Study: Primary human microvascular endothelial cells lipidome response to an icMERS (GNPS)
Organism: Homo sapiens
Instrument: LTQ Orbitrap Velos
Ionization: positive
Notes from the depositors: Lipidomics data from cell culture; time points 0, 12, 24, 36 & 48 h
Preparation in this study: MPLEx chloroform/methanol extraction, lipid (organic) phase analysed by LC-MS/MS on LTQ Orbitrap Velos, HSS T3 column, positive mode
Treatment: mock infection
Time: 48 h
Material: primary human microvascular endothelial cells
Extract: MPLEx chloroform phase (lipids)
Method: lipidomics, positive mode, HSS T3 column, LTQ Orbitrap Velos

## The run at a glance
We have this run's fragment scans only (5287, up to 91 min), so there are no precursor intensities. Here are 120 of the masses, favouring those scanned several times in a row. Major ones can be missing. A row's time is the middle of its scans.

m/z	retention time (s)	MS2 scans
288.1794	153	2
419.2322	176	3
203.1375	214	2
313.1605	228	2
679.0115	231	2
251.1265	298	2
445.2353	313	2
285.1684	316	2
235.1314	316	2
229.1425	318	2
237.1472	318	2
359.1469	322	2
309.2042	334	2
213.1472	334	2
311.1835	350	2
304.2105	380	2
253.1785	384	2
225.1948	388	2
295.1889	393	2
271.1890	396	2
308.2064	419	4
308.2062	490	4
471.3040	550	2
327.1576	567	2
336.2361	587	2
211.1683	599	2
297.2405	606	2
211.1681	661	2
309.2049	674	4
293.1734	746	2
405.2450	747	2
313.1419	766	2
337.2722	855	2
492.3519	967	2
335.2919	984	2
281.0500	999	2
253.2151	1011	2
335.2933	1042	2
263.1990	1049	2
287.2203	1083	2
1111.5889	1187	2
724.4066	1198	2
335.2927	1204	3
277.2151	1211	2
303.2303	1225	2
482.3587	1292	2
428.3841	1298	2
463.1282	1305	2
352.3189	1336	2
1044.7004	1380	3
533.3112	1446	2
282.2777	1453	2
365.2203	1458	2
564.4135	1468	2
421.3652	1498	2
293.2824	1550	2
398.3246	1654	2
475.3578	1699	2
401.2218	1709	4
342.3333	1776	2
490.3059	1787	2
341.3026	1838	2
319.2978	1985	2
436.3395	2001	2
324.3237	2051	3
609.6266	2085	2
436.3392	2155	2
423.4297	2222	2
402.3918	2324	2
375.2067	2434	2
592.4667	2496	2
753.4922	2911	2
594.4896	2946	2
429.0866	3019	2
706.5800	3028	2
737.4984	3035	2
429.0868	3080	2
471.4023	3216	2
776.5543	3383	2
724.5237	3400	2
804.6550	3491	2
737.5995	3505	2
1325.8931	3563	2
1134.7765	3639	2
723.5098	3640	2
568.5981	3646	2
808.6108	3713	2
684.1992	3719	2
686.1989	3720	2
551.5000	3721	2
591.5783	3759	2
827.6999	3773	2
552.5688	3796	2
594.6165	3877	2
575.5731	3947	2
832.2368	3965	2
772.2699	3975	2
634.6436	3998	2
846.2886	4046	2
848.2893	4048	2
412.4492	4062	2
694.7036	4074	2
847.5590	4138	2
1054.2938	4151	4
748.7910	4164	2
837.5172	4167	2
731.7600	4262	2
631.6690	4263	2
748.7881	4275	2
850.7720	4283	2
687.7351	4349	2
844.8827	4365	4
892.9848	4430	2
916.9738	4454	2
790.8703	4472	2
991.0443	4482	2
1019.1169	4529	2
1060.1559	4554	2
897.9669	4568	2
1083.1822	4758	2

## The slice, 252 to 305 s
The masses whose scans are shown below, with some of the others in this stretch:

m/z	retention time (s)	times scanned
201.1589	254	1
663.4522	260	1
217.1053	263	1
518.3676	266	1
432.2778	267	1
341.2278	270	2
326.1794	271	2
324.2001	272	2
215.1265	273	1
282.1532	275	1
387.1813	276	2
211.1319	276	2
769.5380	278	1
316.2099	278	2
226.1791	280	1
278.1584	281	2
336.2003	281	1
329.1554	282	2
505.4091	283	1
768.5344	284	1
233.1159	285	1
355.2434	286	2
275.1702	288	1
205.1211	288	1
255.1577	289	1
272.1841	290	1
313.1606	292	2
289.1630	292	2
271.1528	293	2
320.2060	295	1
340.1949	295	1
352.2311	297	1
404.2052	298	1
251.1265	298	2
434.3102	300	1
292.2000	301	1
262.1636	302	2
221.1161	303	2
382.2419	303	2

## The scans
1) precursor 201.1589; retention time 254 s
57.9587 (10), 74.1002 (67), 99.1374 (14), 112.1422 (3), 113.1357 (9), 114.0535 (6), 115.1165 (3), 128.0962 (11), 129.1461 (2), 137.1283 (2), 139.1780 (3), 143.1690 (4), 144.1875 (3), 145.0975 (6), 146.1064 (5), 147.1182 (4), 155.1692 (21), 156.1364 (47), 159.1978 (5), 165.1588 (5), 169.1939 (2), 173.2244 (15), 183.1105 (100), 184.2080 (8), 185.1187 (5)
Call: Tentative composition C10H21N2O2+. This scan alone may not settle the call. Much of the strong signal is not assigned to this ion.

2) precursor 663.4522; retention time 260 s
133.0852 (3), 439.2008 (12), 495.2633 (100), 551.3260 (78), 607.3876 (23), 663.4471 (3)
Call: [M+H]+ of C42H63O4P; probably Tris(2,4-di-tert-butylphenyl)phosphate, CC(C)(C)c1ccc(OP(=O)(Oc2ccc(C(C)(C)C)cc2C(C)(C)C)Oc2ccc(C(C)(C)C)cc2C(C)(C)C)c(C(C)(C)C)c1 or a near isomer. Likely class: Organic phosphoric acids and derivatives.
Ranked candidates for C42H63O4P [M+H]+:
Tris(2,4-di-tert-butylphenyl)phosphate, CC(C)(C)c1ccc(OP(=O)(Oc2ccc(C(C)(C)C)cc2C(C)(C)C)Oc2ccc(C(C)(C)C)cc2C(C)(C)C)c(C(C)(C)C)c1: 40%
tris(3,5-ditert-butylphenyl) phosphate, CC(C)(C)c1cc(OP(=O)(Oc2cc(C(C)(C)C)cc(C(C)(C)C)c2)Oc2cc(C(C)(C)C)cc(C(C)(C)C)c2)cc(C(C)(C)C)c1: 4%
not listed: 56%
Peaks:
439.2008 C26H32O4P+
495.2633 C30H40O4P+ (loss of C12H24)
551.3260 C34H48O4P+ (loss of C8H16)
607.3876 C38H56O4P+ (loss of C4H8)
663.4471 C42H64O4P+ (precursor)

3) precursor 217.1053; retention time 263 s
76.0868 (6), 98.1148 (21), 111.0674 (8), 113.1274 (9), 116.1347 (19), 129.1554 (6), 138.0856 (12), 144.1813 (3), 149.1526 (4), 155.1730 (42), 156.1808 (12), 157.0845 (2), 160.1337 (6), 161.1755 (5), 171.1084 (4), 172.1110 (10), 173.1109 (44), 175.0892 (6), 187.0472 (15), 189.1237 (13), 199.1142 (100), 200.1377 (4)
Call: By mass alone: 76.0868 C2H10N3+. Formula: undetermined. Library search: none.

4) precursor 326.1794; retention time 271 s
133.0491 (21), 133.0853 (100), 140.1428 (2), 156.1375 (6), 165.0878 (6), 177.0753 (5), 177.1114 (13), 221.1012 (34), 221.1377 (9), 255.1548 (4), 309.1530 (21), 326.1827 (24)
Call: Composition C13H28NO8+; not identified further.
Peaks:
133.0491 C5H9O4+ (loss of C8H19NO4)
133.0853 C6H13O3+ (loss of C7H15NO5)
156.1375 C9H18NO+ (loss of C4H10O7)
177.0753 C7H13O5+ (loss of C6H15NO3)
177.1114 C8H17O4+ (loss of C5H11NO4)
221.1012 C9H17O6+ (loss of C4H11NO2)
221.1377 C10H21O5+ (loss of C3H7NO3)
309.1530 C13H25O8+ (loss of NH3)
326.1827 C13H28NO8+ (precursor)

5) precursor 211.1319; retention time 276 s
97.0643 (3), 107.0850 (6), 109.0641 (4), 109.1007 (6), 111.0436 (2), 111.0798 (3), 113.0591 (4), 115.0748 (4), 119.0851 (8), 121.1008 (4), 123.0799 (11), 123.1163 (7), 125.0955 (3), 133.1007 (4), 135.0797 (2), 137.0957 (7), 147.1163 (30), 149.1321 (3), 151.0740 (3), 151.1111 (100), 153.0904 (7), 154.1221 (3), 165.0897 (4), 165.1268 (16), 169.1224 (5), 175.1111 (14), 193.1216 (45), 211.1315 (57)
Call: C12H19O3+; most likely C12H18O3 as [M+H]+. No structure assigned.
Peaks:
107.0850 C8H11+ (loss of C4H8O3)
109.1007 C8H13+ (loss of C4H6O3)
115.0748 C6H11O2+ (loss of C6H8O)
119.0851 C9H11+ (loss of C3H8O3)
121.1008 C9H13+ (loss of C3H6O3)
123.0799 C8H11O+ (loss of C4H8O2)
123.1163 C9H15+ (loss of C3H4O3)
137.0957 C9H13O+ (loss of C3H6O2)
147.1163 C11H15+ (loss of CH2O2 + H2O)
151.1111 C10H15O+ (loss of C2H4O2)
153.0904 C9H13O2+ (loss of C3H6O)
165.1268 C11H17O+ (loss of CH2O2)
169.1224 C10H17O2+ (loss of C2H2O)
175.1111 C12H15O+ (loss of 2 H2O)
193.1216 C12H17O2+ (loss of H2O)
211.1315 C12H19O3+ (precursor)

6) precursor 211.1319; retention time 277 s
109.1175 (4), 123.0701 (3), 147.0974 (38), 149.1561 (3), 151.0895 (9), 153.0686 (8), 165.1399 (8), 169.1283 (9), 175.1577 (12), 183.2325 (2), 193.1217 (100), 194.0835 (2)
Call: Composition C12H19O3+; not identified further.
Peaks:
193.1217 C12H17O2+ (loss of H2O)

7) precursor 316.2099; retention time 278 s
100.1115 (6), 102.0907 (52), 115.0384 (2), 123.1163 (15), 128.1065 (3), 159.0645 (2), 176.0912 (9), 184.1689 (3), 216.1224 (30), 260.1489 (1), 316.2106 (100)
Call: Tentatively COC(=O)CCC(=O)OCCN1C(C)(C)CC(O)CC1(C)C or a related isomer (C16H29NO5, [M+H]+). Likely class: Fatty Acyls.
Ranked candidates for C16H29NO5 [M+H]+:
COC(=O)CCC(=O)OCCN1C(C)(C)CC(O)CC1(C)C: 44%
C=C(CC(=O)OC)OOCCN1C(C)(C)CC(O)CC1(C)C: 7%
COC(=O)CCC(=O)OCCN1C(C)(C)CCC(O)C1(C)C: 5%
not listed: 44%
Peaks:
100.1115 C6H14N+
102.0907 C5H12NO+
115.0384 C5H7O3+
123.1163 C9H15+ (loss of C7H15NO5)
128.1065 C7H14NO+ (loss of C9H16O4)
176.0912 C7H14NO4+ (loss of C9H16O)
184.1689 C11H22NO+ (loss of C5H8O4)
216.1224 C10H18NO4+ (loss of C6H12O)
316.2106 C16H30NO5+ (precursor)

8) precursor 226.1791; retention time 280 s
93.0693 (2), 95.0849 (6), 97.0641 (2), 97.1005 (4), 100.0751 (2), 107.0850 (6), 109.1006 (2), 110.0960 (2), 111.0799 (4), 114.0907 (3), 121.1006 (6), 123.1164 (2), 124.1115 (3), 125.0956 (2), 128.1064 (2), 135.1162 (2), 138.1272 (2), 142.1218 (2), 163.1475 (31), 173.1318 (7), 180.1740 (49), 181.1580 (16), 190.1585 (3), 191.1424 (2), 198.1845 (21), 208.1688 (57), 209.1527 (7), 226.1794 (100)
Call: Composition C13H24NO2+; not identified further.
Peaks:
95.0849 C7H11+ (loss of C6H13NO2)
97.1005 C7H13+ (loss of C6H11NO2)
107.0850 C8H11+ (loss of C5H13NO2)
111.0799 C7H11O+ (loss of C6H13NO)
114.0907 C6H12NO+ (loss of C7H12O)
121.1006 C9H13+ (loss of C4H11NO2)
124.1115 C8H14N+ (loss of C5H10O2)
138.1272 C9H16N+ (loss of C4H8O2)
163.1475 C12H19+ (loss of CH5NO2)
173.1318 C13H17+ (loss of 2 H2O + NH3)
180.1740 C12H22N+ (loss of CH2O2)
181.1580 C12H21O+ (loss of CH3NO)
190.1585 C13H20N+ (loss of 2 H2O)
191.1424 C13H19O+ (loss of H2O + NH3)
198.1845 C12H24NO+ (loss of CO)
208.1688 C13H22NO+ (loss of H2O)
209.1527 C13H21O2+ (loss of NH3)
226.1794 C13H24NO2+ (precursor)

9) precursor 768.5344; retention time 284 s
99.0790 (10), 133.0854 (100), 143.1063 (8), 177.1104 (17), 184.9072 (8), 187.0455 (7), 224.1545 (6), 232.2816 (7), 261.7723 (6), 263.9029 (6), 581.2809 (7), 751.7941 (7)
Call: By mass alone: 143.1063 C8H15O2+, 133.0854 C6H13O3+. Formula: undetermined. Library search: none.

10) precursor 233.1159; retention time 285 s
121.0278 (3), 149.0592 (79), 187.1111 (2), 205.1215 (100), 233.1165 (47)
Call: Composition C14H17O3+; not identified further. Likely class: Organooxygen compounds.
Peaks:
149.0592 C9H9O2+ (loss of C5H8O)
205.1215 C13H17O2+ (loss of CO)
233.1165 C14H17O3+ (precursor)

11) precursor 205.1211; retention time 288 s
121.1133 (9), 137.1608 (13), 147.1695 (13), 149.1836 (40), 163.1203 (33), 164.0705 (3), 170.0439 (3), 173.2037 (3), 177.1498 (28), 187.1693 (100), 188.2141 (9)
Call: Tentative composition C13H17O2+. This scan alone may not settle the call. Much of the strong signal is not assigned to this ion.

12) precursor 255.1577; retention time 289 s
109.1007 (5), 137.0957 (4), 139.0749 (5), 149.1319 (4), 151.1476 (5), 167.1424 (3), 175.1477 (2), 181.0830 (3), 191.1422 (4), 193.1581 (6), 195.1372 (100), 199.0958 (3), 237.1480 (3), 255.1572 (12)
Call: Composition C14H23O4+; not identified further.
Peaks:
109.1007 C8H13+ (loss of C6H10O4)
139.0749 C8H11O2+ (loss of C6H12O2)
151.1476 C11H19+ (loss of C3H4O4)
193.1581 C13H21O+ (loss of CH2O3)
195.1372 C12H19O2+ (loss of C2H4O2)
255.1572 C14H23O4+ (precursor)

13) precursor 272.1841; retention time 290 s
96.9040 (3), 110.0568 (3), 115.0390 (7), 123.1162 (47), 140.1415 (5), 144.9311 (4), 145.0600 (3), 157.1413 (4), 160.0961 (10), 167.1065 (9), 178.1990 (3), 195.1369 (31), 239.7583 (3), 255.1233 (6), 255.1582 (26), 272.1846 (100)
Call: Composition C14H26NO4+; not identified further.
Peaks:
115.0390 C5H7O3+ (loss of C9H19NO)
123.1162 C9H15+ (loss of C5H11NO4)
160.0961 C7H14NO3+ (loss of C7H12O)
167.1065 C10H15O2+ (loss of C4H11NO2)
195.1369 C12H19O2+ (loss of C2H7NO2)
255.1582 C14H23O4+ (loss of NH3)
272.1846 C14H26NO4+ (precursor)

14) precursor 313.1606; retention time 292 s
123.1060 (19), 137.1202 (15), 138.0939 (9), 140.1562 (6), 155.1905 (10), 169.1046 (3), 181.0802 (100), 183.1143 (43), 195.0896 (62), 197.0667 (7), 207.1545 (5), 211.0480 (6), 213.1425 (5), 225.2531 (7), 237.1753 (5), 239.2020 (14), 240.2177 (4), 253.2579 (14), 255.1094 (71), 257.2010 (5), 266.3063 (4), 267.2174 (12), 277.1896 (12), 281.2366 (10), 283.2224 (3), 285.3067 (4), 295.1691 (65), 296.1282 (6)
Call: Tentative composition C14H26NaO6+. This scan alone may not settle the call. Much of the strong signal is not assigned to this ion.

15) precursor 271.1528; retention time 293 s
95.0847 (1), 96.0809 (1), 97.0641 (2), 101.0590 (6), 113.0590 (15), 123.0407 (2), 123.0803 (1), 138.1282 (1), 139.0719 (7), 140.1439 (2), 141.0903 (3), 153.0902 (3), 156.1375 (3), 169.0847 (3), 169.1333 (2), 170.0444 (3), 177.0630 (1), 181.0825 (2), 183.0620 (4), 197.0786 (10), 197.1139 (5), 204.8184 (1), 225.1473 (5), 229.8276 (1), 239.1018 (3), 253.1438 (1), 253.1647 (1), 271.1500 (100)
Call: Mass differences fit CH2O2 to 225.1473. By mass alone: 169.1333 C9H17N2O+, 141.0903 C8H13O2+, 123.0803 C8H11O+, 96.0809 C6H10N+, 95.0847 C7H11+. Formula: undetermined. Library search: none.

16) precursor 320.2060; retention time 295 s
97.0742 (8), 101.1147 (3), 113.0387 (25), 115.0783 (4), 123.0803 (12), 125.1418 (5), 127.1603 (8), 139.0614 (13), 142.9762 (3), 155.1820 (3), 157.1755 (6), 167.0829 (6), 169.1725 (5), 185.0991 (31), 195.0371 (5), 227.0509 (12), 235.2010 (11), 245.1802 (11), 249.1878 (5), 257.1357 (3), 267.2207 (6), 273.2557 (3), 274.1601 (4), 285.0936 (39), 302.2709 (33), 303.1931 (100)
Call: By mass alone: 123.0803 C8H11O+, 113.0387 C9H5+. Formula: undetermined. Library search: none.

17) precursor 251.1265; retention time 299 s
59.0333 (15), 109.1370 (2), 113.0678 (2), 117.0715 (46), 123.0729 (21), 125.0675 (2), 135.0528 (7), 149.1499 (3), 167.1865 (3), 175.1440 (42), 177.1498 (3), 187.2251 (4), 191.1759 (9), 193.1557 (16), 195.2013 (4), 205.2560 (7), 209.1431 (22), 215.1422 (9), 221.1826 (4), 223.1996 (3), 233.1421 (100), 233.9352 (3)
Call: Composition C14H19O4+; not identified further. This scan alone may not settle the call. Much of the strong signal is not assigned to this ion.

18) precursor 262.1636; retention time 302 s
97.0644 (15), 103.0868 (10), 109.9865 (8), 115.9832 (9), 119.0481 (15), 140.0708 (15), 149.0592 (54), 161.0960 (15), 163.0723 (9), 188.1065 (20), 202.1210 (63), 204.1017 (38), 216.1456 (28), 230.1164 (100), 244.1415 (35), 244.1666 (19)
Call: By mass alone: 103.0868 C4H11N2O+, 97.0644 C6H9O+. Formula: undetermined. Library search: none.

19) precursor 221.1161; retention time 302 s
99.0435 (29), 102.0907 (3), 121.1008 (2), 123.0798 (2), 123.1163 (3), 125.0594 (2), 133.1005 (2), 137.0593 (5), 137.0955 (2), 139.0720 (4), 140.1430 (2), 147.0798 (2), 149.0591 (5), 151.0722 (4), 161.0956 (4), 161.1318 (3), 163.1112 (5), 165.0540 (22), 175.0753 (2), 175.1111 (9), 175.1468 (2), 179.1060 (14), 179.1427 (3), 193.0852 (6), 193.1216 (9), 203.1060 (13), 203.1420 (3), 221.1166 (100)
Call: Composition C13H17O3+; not identified further.
Peaks:
99.0435 C5H7O2+ (loss of C8H10O)
121.1008 C9H13+ (loss of C4H4O3)
123.0798 C8H11O+ (loss of C5H6O2)
123.1163 C9H15+ (loss of C4H2O3)
125.0594 C7H9O2+ (loss of C6H8O)
133.1005 C10H13+ (loss of C3H4O3)
137.0593 C8H9O2+ (loss of C5H8O)
137.0955 C9H13O+ (loss of C4H4O2)
147.0798 C10H11O+ (loss of C3H6O2)
149.0591 C9H9O2+ (loss of C4H8O)
161.0956 C11H13O+ (loss of C2H4O2)
163.1112 C11H15O+ (loss of C2H2O2)
165.0540 C9H9O3+ (loss of C4H8)
175.0753 C11H11O2+ (loss of C2H6O)
175.1111 C12H15O+ (loss of CH2O2)
179.1060 C11H15O2+ (loss of C2H2O)
193.0852 C11H13O3+ (loss of C2H4)
193.1216 C12H17O2+ (loss of CO)
203.1060 C13H15O2+ (loss of H2O)
221.1166 C13H17O3+ (precursor)

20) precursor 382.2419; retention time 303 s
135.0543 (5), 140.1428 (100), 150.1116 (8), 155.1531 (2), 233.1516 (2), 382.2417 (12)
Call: By mass alone: 150.1116 C6H16NO3+, 140.1428 C9H18N+. Candidate ion formulas, none certain: C17H36NO8+, score 0.62. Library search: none.

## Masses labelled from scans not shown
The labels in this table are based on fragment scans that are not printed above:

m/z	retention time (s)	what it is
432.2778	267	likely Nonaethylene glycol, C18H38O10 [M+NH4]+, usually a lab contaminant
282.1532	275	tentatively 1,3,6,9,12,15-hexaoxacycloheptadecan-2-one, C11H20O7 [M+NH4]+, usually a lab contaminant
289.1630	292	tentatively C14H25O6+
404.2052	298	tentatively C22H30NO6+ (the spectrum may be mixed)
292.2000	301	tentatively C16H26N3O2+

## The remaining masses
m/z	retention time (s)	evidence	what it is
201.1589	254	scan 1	tentatively C10H21N2O2+ (the spectrum may be mixed)
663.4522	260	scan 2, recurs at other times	likely Tris(2,4-di-tert-butylphenyl)phosphate or an isomer, C42H63O4P [M+H]+, usually a lab contaminant (perhaps background, or a peak's tail)
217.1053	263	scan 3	unknown
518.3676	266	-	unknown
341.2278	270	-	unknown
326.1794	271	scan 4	C13H28NO8+
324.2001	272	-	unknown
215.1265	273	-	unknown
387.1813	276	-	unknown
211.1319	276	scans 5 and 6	probably C12H18O3 [M+H]+
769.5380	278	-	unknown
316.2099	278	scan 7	tentatively COC(=O)CCC(=O)OCCN1C(C)(C)CC(O)CC1(C)C or an isomer, C16H29NO5 [M+H]+, usually a lab contaminant
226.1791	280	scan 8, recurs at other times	C13H24NO2+ (perhaps background, or a peak's tail)
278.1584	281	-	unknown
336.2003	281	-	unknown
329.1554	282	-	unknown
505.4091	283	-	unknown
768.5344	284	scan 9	unknown
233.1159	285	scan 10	C14H17O3+
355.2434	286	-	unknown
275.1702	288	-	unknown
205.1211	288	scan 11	tentatively C13H17O2+ (the spectrum may be mixed)
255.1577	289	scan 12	C14H23O4+
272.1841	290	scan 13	C14H26NO4+
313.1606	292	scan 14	tentatively C14H26NaO6+ (the spectrum may be mixed)
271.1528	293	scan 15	unknown
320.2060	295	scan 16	unknown
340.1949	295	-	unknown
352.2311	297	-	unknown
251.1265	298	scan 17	probably C14H19O4+ (the spectrum may be mixed)
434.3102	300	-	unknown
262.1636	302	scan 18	unknown
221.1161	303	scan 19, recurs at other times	C13H17O3+ (perhaps background, or a peak's tail)
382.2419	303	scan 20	unknown